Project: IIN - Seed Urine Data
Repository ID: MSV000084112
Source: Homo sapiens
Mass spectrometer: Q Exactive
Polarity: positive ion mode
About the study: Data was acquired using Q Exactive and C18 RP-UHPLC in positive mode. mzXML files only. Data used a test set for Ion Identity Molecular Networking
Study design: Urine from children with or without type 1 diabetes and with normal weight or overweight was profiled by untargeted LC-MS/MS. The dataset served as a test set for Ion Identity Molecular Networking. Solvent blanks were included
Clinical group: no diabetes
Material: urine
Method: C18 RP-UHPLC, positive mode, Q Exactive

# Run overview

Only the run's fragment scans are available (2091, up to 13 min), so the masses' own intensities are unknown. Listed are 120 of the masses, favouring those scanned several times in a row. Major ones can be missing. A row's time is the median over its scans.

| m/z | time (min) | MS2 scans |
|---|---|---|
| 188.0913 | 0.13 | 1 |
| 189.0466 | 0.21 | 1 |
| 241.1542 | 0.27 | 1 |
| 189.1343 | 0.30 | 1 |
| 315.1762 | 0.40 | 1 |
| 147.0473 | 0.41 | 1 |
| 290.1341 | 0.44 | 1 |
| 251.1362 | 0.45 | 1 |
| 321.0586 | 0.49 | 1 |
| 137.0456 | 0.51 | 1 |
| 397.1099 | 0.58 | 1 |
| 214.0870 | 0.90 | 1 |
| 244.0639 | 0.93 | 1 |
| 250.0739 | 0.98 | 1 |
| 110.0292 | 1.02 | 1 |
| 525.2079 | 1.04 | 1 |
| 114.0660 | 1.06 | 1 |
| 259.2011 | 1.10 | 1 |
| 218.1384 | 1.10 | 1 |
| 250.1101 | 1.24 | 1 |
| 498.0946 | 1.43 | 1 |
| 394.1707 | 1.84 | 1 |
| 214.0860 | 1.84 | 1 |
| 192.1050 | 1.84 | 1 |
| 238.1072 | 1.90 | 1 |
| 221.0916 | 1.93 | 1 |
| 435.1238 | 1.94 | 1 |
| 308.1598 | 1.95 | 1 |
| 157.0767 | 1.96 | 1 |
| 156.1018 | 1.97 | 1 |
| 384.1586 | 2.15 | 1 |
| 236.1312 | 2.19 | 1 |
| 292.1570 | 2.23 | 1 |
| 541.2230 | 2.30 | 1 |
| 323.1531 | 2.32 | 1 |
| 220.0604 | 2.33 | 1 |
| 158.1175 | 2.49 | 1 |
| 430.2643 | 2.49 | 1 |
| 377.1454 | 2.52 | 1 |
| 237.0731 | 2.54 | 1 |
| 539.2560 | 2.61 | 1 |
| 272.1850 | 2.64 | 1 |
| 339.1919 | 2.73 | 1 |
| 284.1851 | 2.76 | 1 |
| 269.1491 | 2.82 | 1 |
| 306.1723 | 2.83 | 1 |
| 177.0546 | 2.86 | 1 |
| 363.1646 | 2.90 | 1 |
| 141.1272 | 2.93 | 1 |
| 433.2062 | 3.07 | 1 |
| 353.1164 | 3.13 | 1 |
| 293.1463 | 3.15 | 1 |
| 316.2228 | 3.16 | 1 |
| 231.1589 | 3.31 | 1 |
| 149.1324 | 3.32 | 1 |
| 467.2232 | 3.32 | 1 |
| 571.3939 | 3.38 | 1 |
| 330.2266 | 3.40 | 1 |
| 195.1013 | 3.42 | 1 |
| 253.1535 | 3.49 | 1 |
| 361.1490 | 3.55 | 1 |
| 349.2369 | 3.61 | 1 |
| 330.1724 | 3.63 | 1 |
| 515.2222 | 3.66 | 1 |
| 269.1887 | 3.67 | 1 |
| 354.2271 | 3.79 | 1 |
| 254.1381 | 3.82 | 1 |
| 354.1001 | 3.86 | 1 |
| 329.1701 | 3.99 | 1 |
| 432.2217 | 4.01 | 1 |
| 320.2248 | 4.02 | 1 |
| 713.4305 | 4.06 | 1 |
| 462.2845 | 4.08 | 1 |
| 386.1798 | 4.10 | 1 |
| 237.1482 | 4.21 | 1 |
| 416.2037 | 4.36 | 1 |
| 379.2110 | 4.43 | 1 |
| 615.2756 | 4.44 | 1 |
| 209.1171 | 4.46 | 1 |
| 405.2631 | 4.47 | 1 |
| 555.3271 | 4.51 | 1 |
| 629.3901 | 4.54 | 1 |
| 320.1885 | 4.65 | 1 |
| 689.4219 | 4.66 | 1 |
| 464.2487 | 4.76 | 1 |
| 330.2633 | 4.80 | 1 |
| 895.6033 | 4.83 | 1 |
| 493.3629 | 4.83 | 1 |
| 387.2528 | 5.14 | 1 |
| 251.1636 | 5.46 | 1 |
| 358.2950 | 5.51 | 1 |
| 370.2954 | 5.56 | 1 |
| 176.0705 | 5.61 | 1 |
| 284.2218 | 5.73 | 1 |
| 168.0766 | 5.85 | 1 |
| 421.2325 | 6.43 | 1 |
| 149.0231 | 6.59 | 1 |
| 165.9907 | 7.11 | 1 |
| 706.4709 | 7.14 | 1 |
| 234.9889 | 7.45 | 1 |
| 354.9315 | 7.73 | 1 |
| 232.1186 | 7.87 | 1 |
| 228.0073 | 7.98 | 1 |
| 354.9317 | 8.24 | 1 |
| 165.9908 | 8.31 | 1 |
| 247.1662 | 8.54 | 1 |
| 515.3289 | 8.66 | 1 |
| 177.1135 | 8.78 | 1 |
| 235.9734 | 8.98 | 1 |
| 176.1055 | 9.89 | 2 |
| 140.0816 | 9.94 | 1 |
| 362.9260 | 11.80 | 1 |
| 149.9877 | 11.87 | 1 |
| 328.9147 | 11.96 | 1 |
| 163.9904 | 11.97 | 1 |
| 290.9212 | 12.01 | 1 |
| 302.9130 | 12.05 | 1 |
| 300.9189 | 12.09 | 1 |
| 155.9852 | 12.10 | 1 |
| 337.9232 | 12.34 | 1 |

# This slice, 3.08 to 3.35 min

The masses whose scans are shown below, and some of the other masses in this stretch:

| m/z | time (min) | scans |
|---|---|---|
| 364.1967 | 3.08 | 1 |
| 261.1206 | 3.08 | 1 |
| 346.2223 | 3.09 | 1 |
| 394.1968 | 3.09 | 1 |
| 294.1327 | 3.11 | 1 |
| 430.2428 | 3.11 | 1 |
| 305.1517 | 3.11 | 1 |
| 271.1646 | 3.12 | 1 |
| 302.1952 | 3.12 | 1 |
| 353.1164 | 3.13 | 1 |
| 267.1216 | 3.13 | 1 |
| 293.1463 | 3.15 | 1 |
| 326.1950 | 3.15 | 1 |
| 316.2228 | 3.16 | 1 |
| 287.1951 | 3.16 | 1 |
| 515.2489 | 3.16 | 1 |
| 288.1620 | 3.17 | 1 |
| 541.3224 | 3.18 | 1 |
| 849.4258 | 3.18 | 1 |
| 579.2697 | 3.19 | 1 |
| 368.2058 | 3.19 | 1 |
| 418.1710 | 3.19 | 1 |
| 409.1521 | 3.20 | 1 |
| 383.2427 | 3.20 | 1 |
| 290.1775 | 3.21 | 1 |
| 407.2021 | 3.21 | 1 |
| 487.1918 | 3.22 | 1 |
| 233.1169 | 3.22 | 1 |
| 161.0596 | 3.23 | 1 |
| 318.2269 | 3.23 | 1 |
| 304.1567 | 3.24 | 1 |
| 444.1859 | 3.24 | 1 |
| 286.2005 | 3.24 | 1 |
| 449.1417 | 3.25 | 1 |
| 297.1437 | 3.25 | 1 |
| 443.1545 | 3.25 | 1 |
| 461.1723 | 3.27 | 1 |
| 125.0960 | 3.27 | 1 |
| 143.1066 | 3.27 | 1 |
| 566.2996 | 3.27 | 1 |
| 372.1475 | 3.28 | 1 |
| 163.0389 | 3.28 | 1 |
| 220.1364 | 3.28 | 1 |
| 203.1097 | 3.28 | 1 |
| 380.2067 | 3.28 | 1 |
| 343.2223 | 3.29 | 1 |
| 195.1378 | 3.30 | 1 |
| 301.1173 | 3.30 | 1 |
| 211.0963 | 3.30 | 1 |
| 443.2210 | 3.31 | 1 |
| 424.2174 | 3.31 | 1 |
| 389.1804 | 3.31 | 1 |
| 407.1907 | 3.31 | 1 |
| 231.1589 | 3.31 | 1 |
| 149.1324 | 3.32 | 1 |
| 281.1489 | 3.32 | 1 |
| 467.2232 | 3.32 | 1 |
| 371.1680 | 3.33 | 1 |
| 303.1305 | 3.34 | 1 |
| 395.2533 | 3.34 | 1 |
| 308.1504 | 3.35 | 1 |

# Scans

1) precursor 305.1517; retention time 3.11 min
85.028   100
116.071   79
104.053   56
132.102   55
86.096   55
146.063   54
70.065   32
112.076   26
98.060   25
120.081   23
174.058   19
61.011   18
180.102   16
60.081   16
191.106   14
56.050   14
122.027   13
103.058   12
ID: By mass alone: 132.102 C6H14NO2+, 120.081 C8H10N+, 116.071 C5H10NO2+, 112.076 C6H10NO+, 98.060 C5H8NO+, 86.096 C5H12N+, 85.028 C4H5O2+, 70.065 C4H8N+, 60.081 C3H10N+, 56.050 C3H6N+. Often a marker: 120.081 (phenylalanine immonium), 86.096 (leucine or isoleucine immonium), 85.028 (the acylcarnitine marker); isomers are possible. Formula candidates: C13H25N2O4S+, score 0.41. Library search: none.

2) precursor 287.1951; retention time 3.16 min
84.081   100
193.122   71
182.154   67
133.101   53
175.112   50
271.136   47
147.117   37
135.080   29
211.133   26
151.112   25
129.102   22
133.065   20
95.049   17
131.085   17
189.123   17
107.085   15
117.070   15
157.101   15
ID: Ion C14H27N2O4+, likely [M+H]+ of C14H26N2O4; structure open. A better scan would help confirm this.
Peak formulas, by exact mass:
- 84.081 C5H10N+
- 95.049 C6H7O+ loss of C8H20N2O3
- 107.085 C8H11+ loss of C6H16N2O4
- 117.070 C9H9+
- 129.102 C6H13N2O+ loss of C8H14O3
- 131.085 C10H11+
- 133.065 C9H9O+
- 133.101 C10H13+
- 135.080 C9H11O+
- 147.117 C11H15+
- 151.112 C10H15O+ loss of C4H12N2O3
- 157.101 C12H13+
- 175.112 C12H15O+
- 182.154 C11H20NO+ loss of C3H7NO3
- 189.123 C8H17N2O3+ loss of C6H10O
- 193.122 C12H17O2+
- 211.133 C12H19O3+ loss of C2H8N2O
Possible structures for C14H26N2O4 [M+H]+ (probability):
- CCCCCC(=O)NCCCCC(NC(C)=O)C(=O)O (in silico) 0.16
- not listed 0.84

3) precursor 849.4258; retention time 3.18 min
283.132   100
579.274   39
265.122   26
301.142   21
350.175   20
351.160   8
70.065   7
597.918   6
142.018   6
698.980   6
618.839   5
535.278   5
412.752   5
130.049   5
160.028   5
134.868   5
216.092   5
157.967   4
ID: By mass alone: 130.049 C5H8NO3+, 70.065 C4H8N+. No confident formula. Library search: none.

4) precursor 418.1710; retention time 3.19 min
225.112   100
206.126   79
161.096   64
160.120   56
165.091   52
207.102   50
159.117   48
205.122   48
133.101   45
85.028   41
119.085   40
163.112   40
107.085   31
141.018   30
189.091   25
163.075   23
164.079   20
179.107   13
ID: Ion C18H28NO10+, likely [M+NH4]+ of C18H24O10; structure open. A better scan would help confirm this.
Peak formulas, by exact mass:
- 85.028 C4H5O2+
- 107.085 C8H11+
- 119.085 C9H11+
- 133.101 C10H13+
- 141.018 C6H5O4+
- 159.117 C12H15+
- 161.096 C11H13O+
- 163.075 C10H11O2+
- 163.112 C11H15O+
- 165.091 C10H13O2+
- 179.107 C11H15O2+
- 189.091 C12H13O2+
- 205.122 C13H17O2+
- 207.102 C12H15O3+
- 225.112 C12H17O4+ loss of C6H11NO6

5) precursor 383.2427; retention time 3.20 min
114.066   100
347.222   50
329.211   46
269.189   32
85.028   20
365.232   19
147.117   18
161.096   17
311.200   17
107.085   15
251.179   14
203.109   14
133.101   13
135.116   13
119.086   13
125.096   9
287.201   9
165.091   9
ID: Mass differences fit H2O to 365.232, 2 H2O to 347.222, 3 H2O to 329.211. By mass alone: 147.117 C11H15+, 135.116 C10H15+, 133.101 C10H13+, 119.086 C9H11+, 114.066 C4H8N3O+, 107.085 C8H11+, 85.028 C4H5O2+. Formula candidates: C22H31N4O2+, score 0.15. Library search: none.

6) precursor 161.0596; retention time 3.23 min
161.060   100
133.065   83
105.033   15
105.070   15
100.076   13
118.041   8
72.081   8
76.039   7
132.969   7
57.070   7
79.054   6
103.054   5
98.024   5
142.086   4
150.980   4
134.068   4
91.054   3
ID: The ion is C10H9O2+.
Peak formulas, by exact mass:
- 79.054 C6H7+ loss of C4H2O2
- 91.054 C7H7+ loss of C3H2O2
- 103.054 C8H7+ loss of C2H2O2
- 105.033 C7H5O+ loss of C3H4O
- 105.070 C8H9+ loss of C2O2
- 133.065 C9H9O+ loss of CO
- 161.060 C10H9O2+ precursor
Possible structures for C10H10O3 [M+H-H2O]+ (probability):
- 4-Methoxycinnamic acid, COc1ccc(C=CC(=O)O)cc1 0.28
- Methyl 4-hydroxycinnamate, COC(=O)C=Cc1ccc(O)cc1 0.04
- not listed 0.68

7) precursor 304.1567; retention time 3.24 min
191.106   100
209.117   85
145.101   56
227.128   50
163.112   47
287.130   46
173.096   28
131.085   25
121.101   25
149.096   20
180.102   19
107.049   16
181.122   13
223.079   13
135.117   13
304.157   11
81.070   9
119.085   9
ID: Formula only (level 4): ion C14H26NO4S+; adduct uncertain.
Peak formulas, by exact mass:
- 81.070 C6H9+
- 107.049 C7H7O+
- 119.085 C9H11+
- 121.101 C9H13+ loss of C5H13NO4S
- 131.085 C10H11+
- 135.117 C10H15+ loss of C4H11NO4S
- 145.101 C11H13+
- 149.096 C10H13O+
- 163.112 C11H15O+
- 173.096 C12H13O+
- 180.102 C10H14NO2+
- 181.122 C11H17O2+ loss of C3H9NO2S
- 191.106 C12H15O2+
- 209.117 C12H17O3+
- 223.079 C12H15O2S+
- 227.128 C12H19O4+ loss of C2H7NS
- 287.130 C14H23O4S+ loss of NH3
- 304.157 C14H26NO4S+ precursor

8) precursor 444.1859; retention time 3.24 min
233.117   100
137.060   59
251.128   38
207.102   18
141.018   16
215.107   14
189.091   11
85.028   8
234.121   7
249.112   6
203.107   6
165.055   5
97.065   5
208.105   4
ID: Ion C20H30NO10+, likely [M+NH4]+ of C20H26O10; structure open. Likely class: Organooxygen compounds.
Peak formulas, by exact mass:
- 85.028 C4H5O2+
- 97.065 C6H9O+
- 137.060 C8H9O2+
- 141.018 C6H5O4+
- 165.055 C9H9O3+
- 189.091 C12H13O2+
- 203.107 C13H15O2+
- 207.102 C12H15O3+
- 215.107 C14H15O2+
- 233.117 C14H17O3+
- 249.112 C14H17O4+ loss of C6H13NO6
- 251.128 C14H19O4+ loss of C6H11NO6
Possible structures for C20H26O10 [M+NH4]+ (probability):
- delta-CEHC glucuronide, Cc1cc(OC2OC(C(=O)O)C(O)C(O)C2O)cc2c1OC(C)(CCC(=O)O)CC2 0.14
- not listed 0.86

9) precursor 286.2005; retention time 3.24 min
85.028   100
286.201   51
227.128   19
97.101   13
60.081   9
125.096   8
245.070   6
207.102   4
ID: The ion is C15H28NO4+. Likely class: Fatty Acyls.
Peak formulas, by exact mass:
- 60.081 C3H10N+
- 85.028 C4H5O2+
- 97.101 C7H13+ loss of C8H15NO4
- 125.096 C8H13O+ loss of C7H15NO3
- 227.128 C12H19O4+ loss of C3H9N
- 286.201 C15H28NO4+ precursor

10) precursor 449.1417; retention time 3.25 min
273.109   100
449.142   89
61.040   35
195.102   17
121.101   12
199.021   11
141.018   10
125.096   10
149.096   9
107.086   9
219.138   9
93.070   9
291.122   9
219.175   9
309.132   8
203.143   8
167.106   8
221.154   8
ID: Comes out with scan 8, and together they fit one molecule, C20H26O10, as [M+NH4]+ there and [M+Na]+ here. The ion is then C20H26NaO10+.
Peak formulas, by exact mass:
- 93.070 C7H9+
- 107.086 C8H11+
- 121.101 C9H13+
- 125.096 C8H13O+
- 141.018 C6H5O4+
- 149.096 C10H13O+
- 167.106 C10H15O2+
- 195.102 C11H15O3+
- 199.021 C6H8NaO6+
- 203.143 C14H19O+
- 219.138 C14H19O2+
- 219.175 C15H23O+
- 221.154 C14H21O2+
- 273.109 C14H18NaO4+ loss of C6H8O6
- 449.142 C20H26NaO10+ precursor

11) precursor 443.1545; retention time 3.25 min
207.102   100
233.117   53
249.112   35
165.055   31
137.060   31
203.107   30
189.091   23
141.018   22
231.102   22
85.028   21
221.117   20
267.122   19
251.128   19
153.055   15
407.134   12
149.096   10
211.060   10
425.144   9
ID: The ion is C20H27O11+.
Peak formulas, by exact mass:
- 85.028 C4H5O2+
- 137.060 C8H9O2+
- 141.018 C6H5O4+
- 149.096 C10H13O+
- 153.055 C8H9O3+
- 165.055 C9H9O3+
- 189.091 C12H13O2+
- 203.107 C13H15O2+
- 207.102 C12H15O3+
- 211.060 C10H11O5+
- 221.117 C13H17O3+
- 231.102 C14H15O3+
- 233.117 C14H17O3+
- 249.112 C14H17O4+ loss of C6H10O7
- 251.128 C14H19O4+ loss of C6H8O7
- 267.122 C14H19O5+ loss of C6H8O6
- 407.134 C20H23O9+ loss of 2 H2O
- 425.144 C20H25O10+ loss of H2O

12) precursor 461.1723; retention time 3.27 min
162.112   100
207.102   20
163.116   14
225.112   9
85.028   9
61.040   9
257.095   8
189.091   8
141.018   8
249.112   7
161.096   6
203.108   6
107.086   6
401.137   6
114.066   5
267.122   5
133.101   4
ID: By mass alone: 162.112 C7H16NO3+, 107.086 C8H11+, 85.028 C4H5O2+. No confident formula. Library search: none.

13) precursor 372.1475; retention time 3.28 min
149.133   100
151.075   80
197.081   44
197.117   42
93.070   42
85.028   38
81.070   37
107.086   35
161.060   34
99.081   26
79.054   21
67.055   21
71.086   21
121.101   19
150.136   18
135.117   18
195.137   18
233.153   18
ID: Ion C17H26NO6S+, likely [M+H]+ of C17H25NO6S; structure open. Likely class: Benzopyrans.
Peak formulas, by exact mass:
- 67.055 C5H7+
- 71.086 C5H11+
- 79.054 C6H7+
- 81.070 C6H9+
- 85.028 C4H5O2+
- 93.070 C7H9+
- 99.081 C6H11O+
- 107.086 C8H11+
- 121.101 C9H13+
- 135.117 C10H15+
- 149.133 C11H17+
- 151.075 C9H11O2+
- 161.060 C10H9O2+
- 195.137 C12H19O2+ loss of C5H7NO4S
- 197.081 C10H13O4+ loss of C7H13NO2S
- 197.117 C11H17O3+ loss of C6H9NO3S
- 233.153 C15H21O2+ loss of C2H5NO4S
Possible structures for C17H25NO6S [M+H]+ (probability):
- Cc1c(O)cc2c(c1C)OC(C)(CCC(=O)NCCS(=O)(=O)O)CC2 (in silico) 0.21
- not listed 0.79

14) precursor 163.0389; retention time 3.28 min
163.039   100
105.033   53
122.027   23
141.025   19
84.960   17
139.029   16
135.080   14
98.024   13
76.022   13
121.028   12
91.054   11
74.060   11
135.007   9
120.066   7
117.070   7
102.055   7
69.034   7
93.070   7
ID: Mass differences fit C2H4 to 135.007, C2H2O to 121.028. By mass alone: 102.055 C4H8NO2+, 91.054 C7H7+, 74.060 C3H8NO+, 69.034 C4H5O+. Often a marker: 91.054 (benzyl or tropylium); isomers are possible. No confident formula. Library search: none.

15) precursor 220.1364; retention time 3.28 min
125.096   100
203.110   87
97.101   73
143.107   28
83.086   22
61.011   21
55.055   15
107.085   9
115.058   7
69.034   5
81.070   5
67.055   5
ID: The ion is C10H22NO2S+. Likely class: Lactones.
Peak formulas, by exact mass:
- 55.055 C4H7+ loss of C6H15NO2S
- 61.011 C2H5S+ loss of C8H17NO2
- 67.055 C5H7+
- 69.034 C4H5O+
- 81.070 C6H9+
- 83.086 C6H11+ loss of C4H11NO2S
- 97.101 C7H13+ loss of C3H9NO2S
- 107.085 C8H11+
- 115.058 C6H11S+ loss of C4H11NO2
- 125.096 C8H13O+
- 143.107 C8H15O2+ loss of C2H7NS
- 203.110 C10H19O2S+ loss of NH3

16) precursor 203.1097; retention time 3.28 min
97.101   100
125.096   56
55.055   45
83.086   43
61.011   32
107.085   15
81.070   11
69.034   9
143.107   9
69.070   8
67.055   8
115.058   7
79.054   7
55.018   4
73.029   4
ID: The ion is C10H19O2S+.
Peak formulas, by exact mass:
- 55.018 C3H3O+ loss of C7H16OS
- 55.055 C4H7+ loss of C6H12O2S
- 61.011 C2H5S+ loss of C8H14O2
- 67.055 C5H7+ loss of C5H12O2S
- 69.034 C4H5O+ loss of C6H14OS
- 69.070 C5H9+ loss of C5H10O2S
- 73.029 C3H5O2+ loss of C7H14S
- 79.054 C6H7+
- 81.070 C6H9+ loss of C4H10O2S
- 83.086 C6H11+ loss of C4H8O2S
- 97.101 C7H13+ loss of C3H6O2S
- 107.085 C8H11+
- 115.058 C6H11S+ loss of C4H8O2
- 125.096 C8H13O+ loss of C2H6OS
- 143.107 C8H15O2+ loss of C2H4S

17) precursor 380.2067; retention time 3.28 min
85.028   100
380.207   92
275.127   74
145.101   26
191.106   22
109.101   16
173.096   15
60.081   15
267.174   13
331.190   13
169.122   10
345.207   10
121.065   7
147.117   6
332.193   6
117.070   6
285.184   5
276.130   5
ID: Ion C20H30NO6+, likely [M+H]+ of C20H29NO6; structure open. Likely class: Fatty Acyls.
Peak formulas, by exact mass:
- 60.081 C3H10N+
- 85.028 C4H5O2+
- 109.101 C8H13+
- 117.070 C9H9+
- 121.065 C8H9O+
- 145.101 C11H13+
- 147.117 C11H15+
- 169.122 C10H17O2+
- 173.096 C12H13O+
- 191.106 C12H15O2+ loss of C8H15NO4
- 267.174 C19H23O+
- 275.127 C16H19O4+ loss of C4H11NO2
- 285.184 C19H25O2+ loss of CH5NO4
- 380.207 C20H30NO6+ precursor
Possible structures for C20H29NO6 [M+H]+ (probability):
- CC(Cc1ccc(C(C)C(=O)O)cc1)C(=O)OC(CC(=O)[O-])C[N+](C)(C)C (in silico) 0.12
- CC(Cc1ccc(C(C)C(=O)OC(CC(=O)[O-])C[N+](C)(C)C)cc1)C(=O)O (in silico) 0.06
- not listed 0.82

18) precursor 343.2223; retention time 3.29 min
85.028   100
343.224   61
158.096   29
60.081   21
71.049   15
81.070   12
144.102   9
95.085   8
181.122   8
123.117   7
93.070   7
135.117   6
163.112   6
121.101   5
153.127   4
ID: Ion C17H31N2O5+, likely [M+H]+ of C17H30N2O5; structure open.
Peak formulas, by exact mass:
- 60.081 C3H10N+
- 71.049 C4H7O+
- 81.070 C6H9+
- 85.028 C4H5O2+
- 93.070 C7H9+
- 95.085 C7H11+
- 121.101 C9H13+
- 123.117 C9H15+
- 135.117 C10H15+
- 144.102 C7H14NO2+ loss of C10H17NO3
- 153.127 C10H17O+ loss of C7H14N2O4
- 158.096 C11H12N+
- 163.112 C11H15O+ loss of C6H16N2O4
- 181.122 C11H17O2+ loss of C6H14N2O3
- 343.224 C17H31N2O5+ precursor

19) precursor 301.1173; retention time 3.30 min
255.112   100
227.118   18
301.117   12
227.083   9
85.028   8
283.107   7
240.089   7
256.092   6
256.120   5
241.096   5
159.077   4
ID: Ion C16H17N2O4+, likely [M+H]+ of C16H16N2O4; structure open.
Peak formulas, by exact mass:
- 85.028 C4H5O2+
- 159.077 C6H11N2O3+ loss of C10H6O
- 227.118 C14H15N2O+ loss of C2H2O3
- 241.096 C14H13N2O2+ loss of C2H4O2
- 255.112 C15H15N2O2+ loss of CH2O2
- 283.107 C16H15N2O3+ loss of H2O
- 301.117 C16H17N2O4+ precursor
Possible structures for C16H16N2O4 [M+H]+ (probability):
- C=CC1=C(C)C(=CC2=C(C)C(=CCC(=O)O)C(=O)N2)NC1=O (in silico) 0.05
- C=CC1=C(C)C(=O)NC1=CC1=C(C)C(=CCC(=O)O)C(=O)N1 (in silico) 0.05
- not listed 0.90

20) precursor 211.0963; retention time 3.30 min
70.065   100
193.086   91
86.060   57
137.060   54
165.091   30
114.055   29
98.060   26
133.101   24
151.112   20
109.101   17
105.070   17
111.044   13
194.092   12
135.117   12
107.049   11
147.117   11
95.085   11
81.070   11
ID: Mass differences fit H2O to 193.086, CH2O2 to 165.091. By mass alone: 151.112 C10H15O+, 135.117 C10H15+, 133.101 C10H13+, 111.044 C6H7O2+, 109.101 C8H13+, 107.049 C7H7O+, 105.070 C8H9+, 95.085 C7H11+, 86.060 C4H8NO+, 81.070 C6H9+, 70.065 C4H8N+. Often a marker: 70.065 (proline immonium); isomers are possible. No confident formula. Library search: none.

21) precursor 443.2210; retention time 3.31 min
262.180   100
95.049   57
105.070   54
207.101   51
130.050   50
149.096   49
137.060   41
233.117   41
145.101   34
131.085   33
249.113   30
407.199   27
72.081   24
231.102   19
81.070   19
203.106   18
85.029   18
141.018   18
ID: Mass differences fit 2 H2O to 407.199. By mass alone: 149.096 C10H13O+, 145.101 C11H13+, 131.085 C10H11+, 130.050 C5H8NO3+, 105.070 C8H9+, 95.049 C6H7O+, 85.029 C4H5O2+, 81.070 C6H9+, 72.081 C4H10N+. Formula candidates: C21H35N2O6S+, score 0.40. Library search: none.

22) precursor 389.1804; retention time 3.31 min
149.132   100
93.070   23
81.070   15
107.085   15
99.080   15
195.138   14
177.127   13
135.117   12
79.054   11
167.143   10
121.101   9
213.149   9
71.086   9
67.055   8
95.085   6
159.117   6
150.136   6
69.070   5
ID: The ion is C18H29O9+.
Peak formulas, by exact mass:
- 67.055 C5H7+
- 69.070 C5H9+
- 71.086 C5H11+
- 79.054 C6H7+
- 81.070 C6H9+
- 93.070 C7H9+
- 95.085 C7H11+
- 99.080 C6H11O+
- 107.085 C8H11+
- 121.101 C9H13+
- 135.117 C10H15+
- 149.132 C11H17+
- 159.117 C12H15+
- 167.143 C11H19O+
- 177.127 C12H17O+
- 195.138 C12H19O2+ loss of C6H10O7
- 213.149 C12H21O3+ loss of C6H8O6

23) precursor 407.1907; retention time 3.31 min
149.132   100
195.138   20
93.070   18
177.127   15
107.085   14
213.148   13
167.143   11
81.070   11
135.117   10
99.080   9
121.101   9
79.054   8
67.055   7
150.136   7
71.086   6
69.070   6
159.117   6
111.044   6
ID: Ion C18H31O10+, likely [M+H]+ of C18H30O10; structure open.
Peak formulas, by exact mass:
- 67.055 C5H7+
- 69.070 C5H9+
- 71.086 C5H11+
- 79.054 C6H7+
- 81.070 C6H9+
- 93.070 C7H9+
- 99.080 C6H11O+
- 107.085 C8H11+
- 111.044 C6H7O2+
- 121.101 C9H13+
- 135.117 C10H15+
- 149.132 C11H17+
- 159.117 C12H15+
- 167.143 C11H19O+
- 177.127 C12H17O+
- 195.138 C12H19O2+
- 213.148 C12H21O3+ loss of C6H10O7

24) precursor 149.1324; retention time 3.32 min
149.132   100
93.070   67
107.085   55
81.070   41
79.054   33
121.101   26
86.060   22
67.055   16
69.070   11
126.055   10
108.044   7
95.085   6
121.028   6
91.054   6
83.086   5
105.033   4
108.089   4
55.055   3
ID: The ion is C11H17+.
Peak formulas, by exact mass:
- 55.055 C4H7+ loss of C7H10
- 67.055 C5H7+ loss of C6H10
- 69.070 C5H9+ loss of C6H8
- 79.054 C6H7+ loss of C5H10
- 81.070 C6H9+ loss of C5H8
- 83.086 C6H11+ loss of C5H6
- 91.054 C7H7+ loss of C4H10
- 93.070 C7H9+ loss of C4H8
- 95.085 C7H11+ loss of C4H6
- 107.085 C8H11+ loss of C3H6
- 121.101 C9H13+ loss of C2H4
- 149.132 C11H17+ precursor

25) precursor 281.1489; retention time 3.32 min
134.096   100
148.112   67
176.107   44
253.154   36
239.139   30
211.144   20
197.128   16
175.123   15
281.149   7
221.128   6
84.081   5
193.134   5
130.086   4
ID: Ion C14H21N2O4+, likely [M+H]+ of C14H20N2O4; structure open.
Peak formulas, by exact mass:
- 84.081 C5H10N+ loss of C9H11NO4
- 130.086 C6H12NO2+ loss of C8H9NO2
- 134.096 C9H12N+ loss of C5H9NO4
- 148.112 C10H14N+ loss of C4H7NO4
- 175.123 C11H15N2+ loss of C3H6O4
- 176.107 C11H14NO+ loss of C3H7NO3
- 193.134 C11H17N2O+ loss of C3H4O3
- 197.128 C10H17N2O2+ loss of C4H4O2
- 211.144 C11H19N2O2+ loss of C3H2O2
- 221.128 C12H17N2O2+ loss of C2H4O2
- 239.139 C12H19N2O3+ loss of C2H2O
- 253.154 C13H21N2O3+ loss of CO
- 281.149 C14H21N2O4+ precursor
Possible structures for C14H20N2O4 [M+H]+ (probability):
- CC(=O)NC(CCCCn1c(C)ccc1C=O)C(=O)O (in silico) 0.14
- CC(=O)NC1C=CC(CCC(NC(C)=O)C(=O)O)C=C1 0.09
- CC(=O)NC(CCCCn1cccc1C(C)=O)C(=O)O (in silico) 0.04
- not listed 0.73

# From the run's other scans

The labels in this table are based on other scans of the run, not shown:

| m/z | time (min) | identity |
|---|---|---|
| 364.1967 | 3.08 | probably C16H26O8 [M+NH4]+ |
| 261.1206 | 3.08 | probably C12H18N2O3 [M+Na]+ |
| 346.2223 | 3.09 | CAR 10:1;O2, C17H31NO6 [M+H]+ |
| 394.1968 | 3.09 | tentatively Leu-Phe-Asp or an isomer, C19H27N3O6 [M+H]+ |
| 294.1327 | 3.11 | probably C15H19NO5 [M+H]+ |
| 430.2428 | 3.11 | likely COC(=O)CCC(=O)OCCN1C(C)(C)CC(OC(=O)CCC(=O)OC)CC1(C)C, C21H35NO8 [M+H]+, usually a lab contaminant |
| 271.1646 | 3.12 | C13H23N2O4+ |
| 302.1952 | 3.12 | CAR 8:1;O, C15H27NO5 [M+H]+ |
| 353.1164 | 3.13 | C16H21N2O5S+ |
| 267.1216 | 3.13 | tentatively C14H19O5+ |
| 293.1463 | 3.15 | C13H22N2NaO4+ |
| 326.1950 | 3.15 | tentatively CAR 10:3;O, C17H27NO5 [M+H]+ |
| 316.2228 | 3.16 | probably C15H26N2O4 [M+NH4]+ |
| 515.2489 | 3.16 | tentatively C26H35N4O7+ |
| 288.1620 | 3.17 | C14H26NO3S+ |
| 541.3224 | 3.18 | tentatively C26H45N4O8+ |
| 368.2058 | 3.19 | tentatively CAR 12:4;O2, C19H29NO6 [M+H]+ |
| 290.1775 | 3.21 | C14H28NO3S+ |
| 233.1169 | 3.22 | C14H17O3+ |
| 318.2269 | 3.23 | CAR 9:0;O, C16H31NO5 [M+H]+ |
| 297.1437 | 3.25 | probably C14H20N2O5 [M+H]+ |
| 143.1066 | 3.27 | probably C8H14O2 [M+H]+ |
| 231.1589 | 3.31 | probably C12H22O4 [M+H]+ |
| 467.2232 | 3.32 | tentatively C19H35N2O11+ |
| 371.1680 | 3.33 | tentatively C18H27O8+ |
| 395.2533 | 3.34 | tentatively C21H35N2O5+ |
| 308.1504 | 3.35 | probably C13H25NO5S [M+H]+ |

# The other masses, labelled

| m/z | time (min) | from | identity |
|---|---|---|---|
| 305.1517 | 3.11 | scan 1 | unlabelled |
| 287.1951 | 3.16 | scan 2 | probably C14H26N2O4 [M+H]+ |
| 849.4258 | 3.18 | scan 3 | unlabelled |
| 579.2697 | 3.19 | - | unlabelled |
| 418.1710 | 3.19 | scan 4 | probably C18H24O10 [M+NH4]+ |
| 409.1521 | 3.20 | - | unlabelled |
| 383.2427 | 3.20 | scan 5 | unlabelled |
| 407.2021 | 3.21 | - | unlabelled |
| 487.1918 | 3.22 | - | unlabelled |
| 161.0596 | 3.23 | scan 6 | C10H9O2+ |
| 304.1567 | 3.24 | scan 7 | C14H26NO4S+ |
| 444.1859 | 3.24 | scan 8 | probably C20H26O10 [M+NH4]+ |
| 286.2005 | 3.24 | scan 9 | C15H28NO4+ |
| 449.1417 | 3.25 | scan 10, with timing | probably [M+Na]+ of the molecule that gives 444.1859 (C20H26O10) |
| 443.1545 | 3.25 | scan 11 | C20H27O11+ |
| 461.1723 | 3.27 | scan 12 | unlabelled |
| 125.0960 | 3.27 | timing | probably [M+H-H2O]+ of the molecule that gives 143.1066 (C8H14O2) |
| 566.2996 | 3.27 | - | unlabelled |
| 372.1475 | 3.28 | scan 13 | probably C17H25NO6S [M+H]+ |
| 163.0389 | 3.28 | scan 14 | unlabelled |
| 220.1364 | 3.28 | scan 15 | C10H22NO2S+ |
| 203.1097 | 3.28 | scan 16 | C10H19O2S+ |
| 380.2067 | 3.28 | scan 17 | probably C20H29NO6 [M+H]+ |
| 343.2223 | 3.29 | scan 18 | probably C17H30N2O5 [M+H]+ |
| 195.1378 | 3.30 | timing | probably [M+H-2H2O]+ of the molecule that gives 231.1589 (C12H22O4) |
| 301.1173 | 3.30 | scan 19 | probably C16H16N2O4 [M+H]+ |
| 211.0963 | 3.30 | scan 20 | unlabelled |
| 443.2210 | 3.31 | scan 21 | unlabelled |
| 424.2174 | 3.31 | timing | probably [M+NH4]+ of the molecule that gives 407.1907 (C18H30O10) |
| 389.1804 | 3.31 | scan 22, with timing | probably [M+H-H2O]+ of the molecule that gives 407.1907 (C18H30O10) |
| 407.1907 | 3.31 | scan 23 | probably C18H30O10 [M+H]+ |
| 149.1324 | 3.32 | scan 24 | C11H17+ |
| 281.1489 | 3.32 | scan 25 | probably C14H20N2O4 [M+H]+ |
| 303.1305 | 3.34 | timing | probably [M+Na]+ of the molecule that gives 281.1489 (C14H20N2O4) |

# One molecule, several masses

- At 3.24 min, 2 masses probably come from one molecule, C20H26O10: 444.1859 [M+NH4]+ and 449.1417 [M+Na]+.
- At 3.27 min, 2 masses probably come from one molecule, C8H14O2: 143.1066 [M+H]+ and 125.0960 [M+H-H2O]+.
- At 3.31 min, 3 masses probably come from one molecule, C18H30O10: 407.1907 [M+H]+, 424.2174 [M+NH4]+ and 389.1804 [M+H-H2O]+.
- At 3.31 min, 2 masses probably come from one molecule, C12H22O4: 231.1589 [M+H]+ and 195.1378 [M+H-2H2O]+.
- At 3.32 min, 2 masses probably come from one molecule, C14H20N2O4: 281.1489 [M+H]+ and 303.1305 [M+Na]+.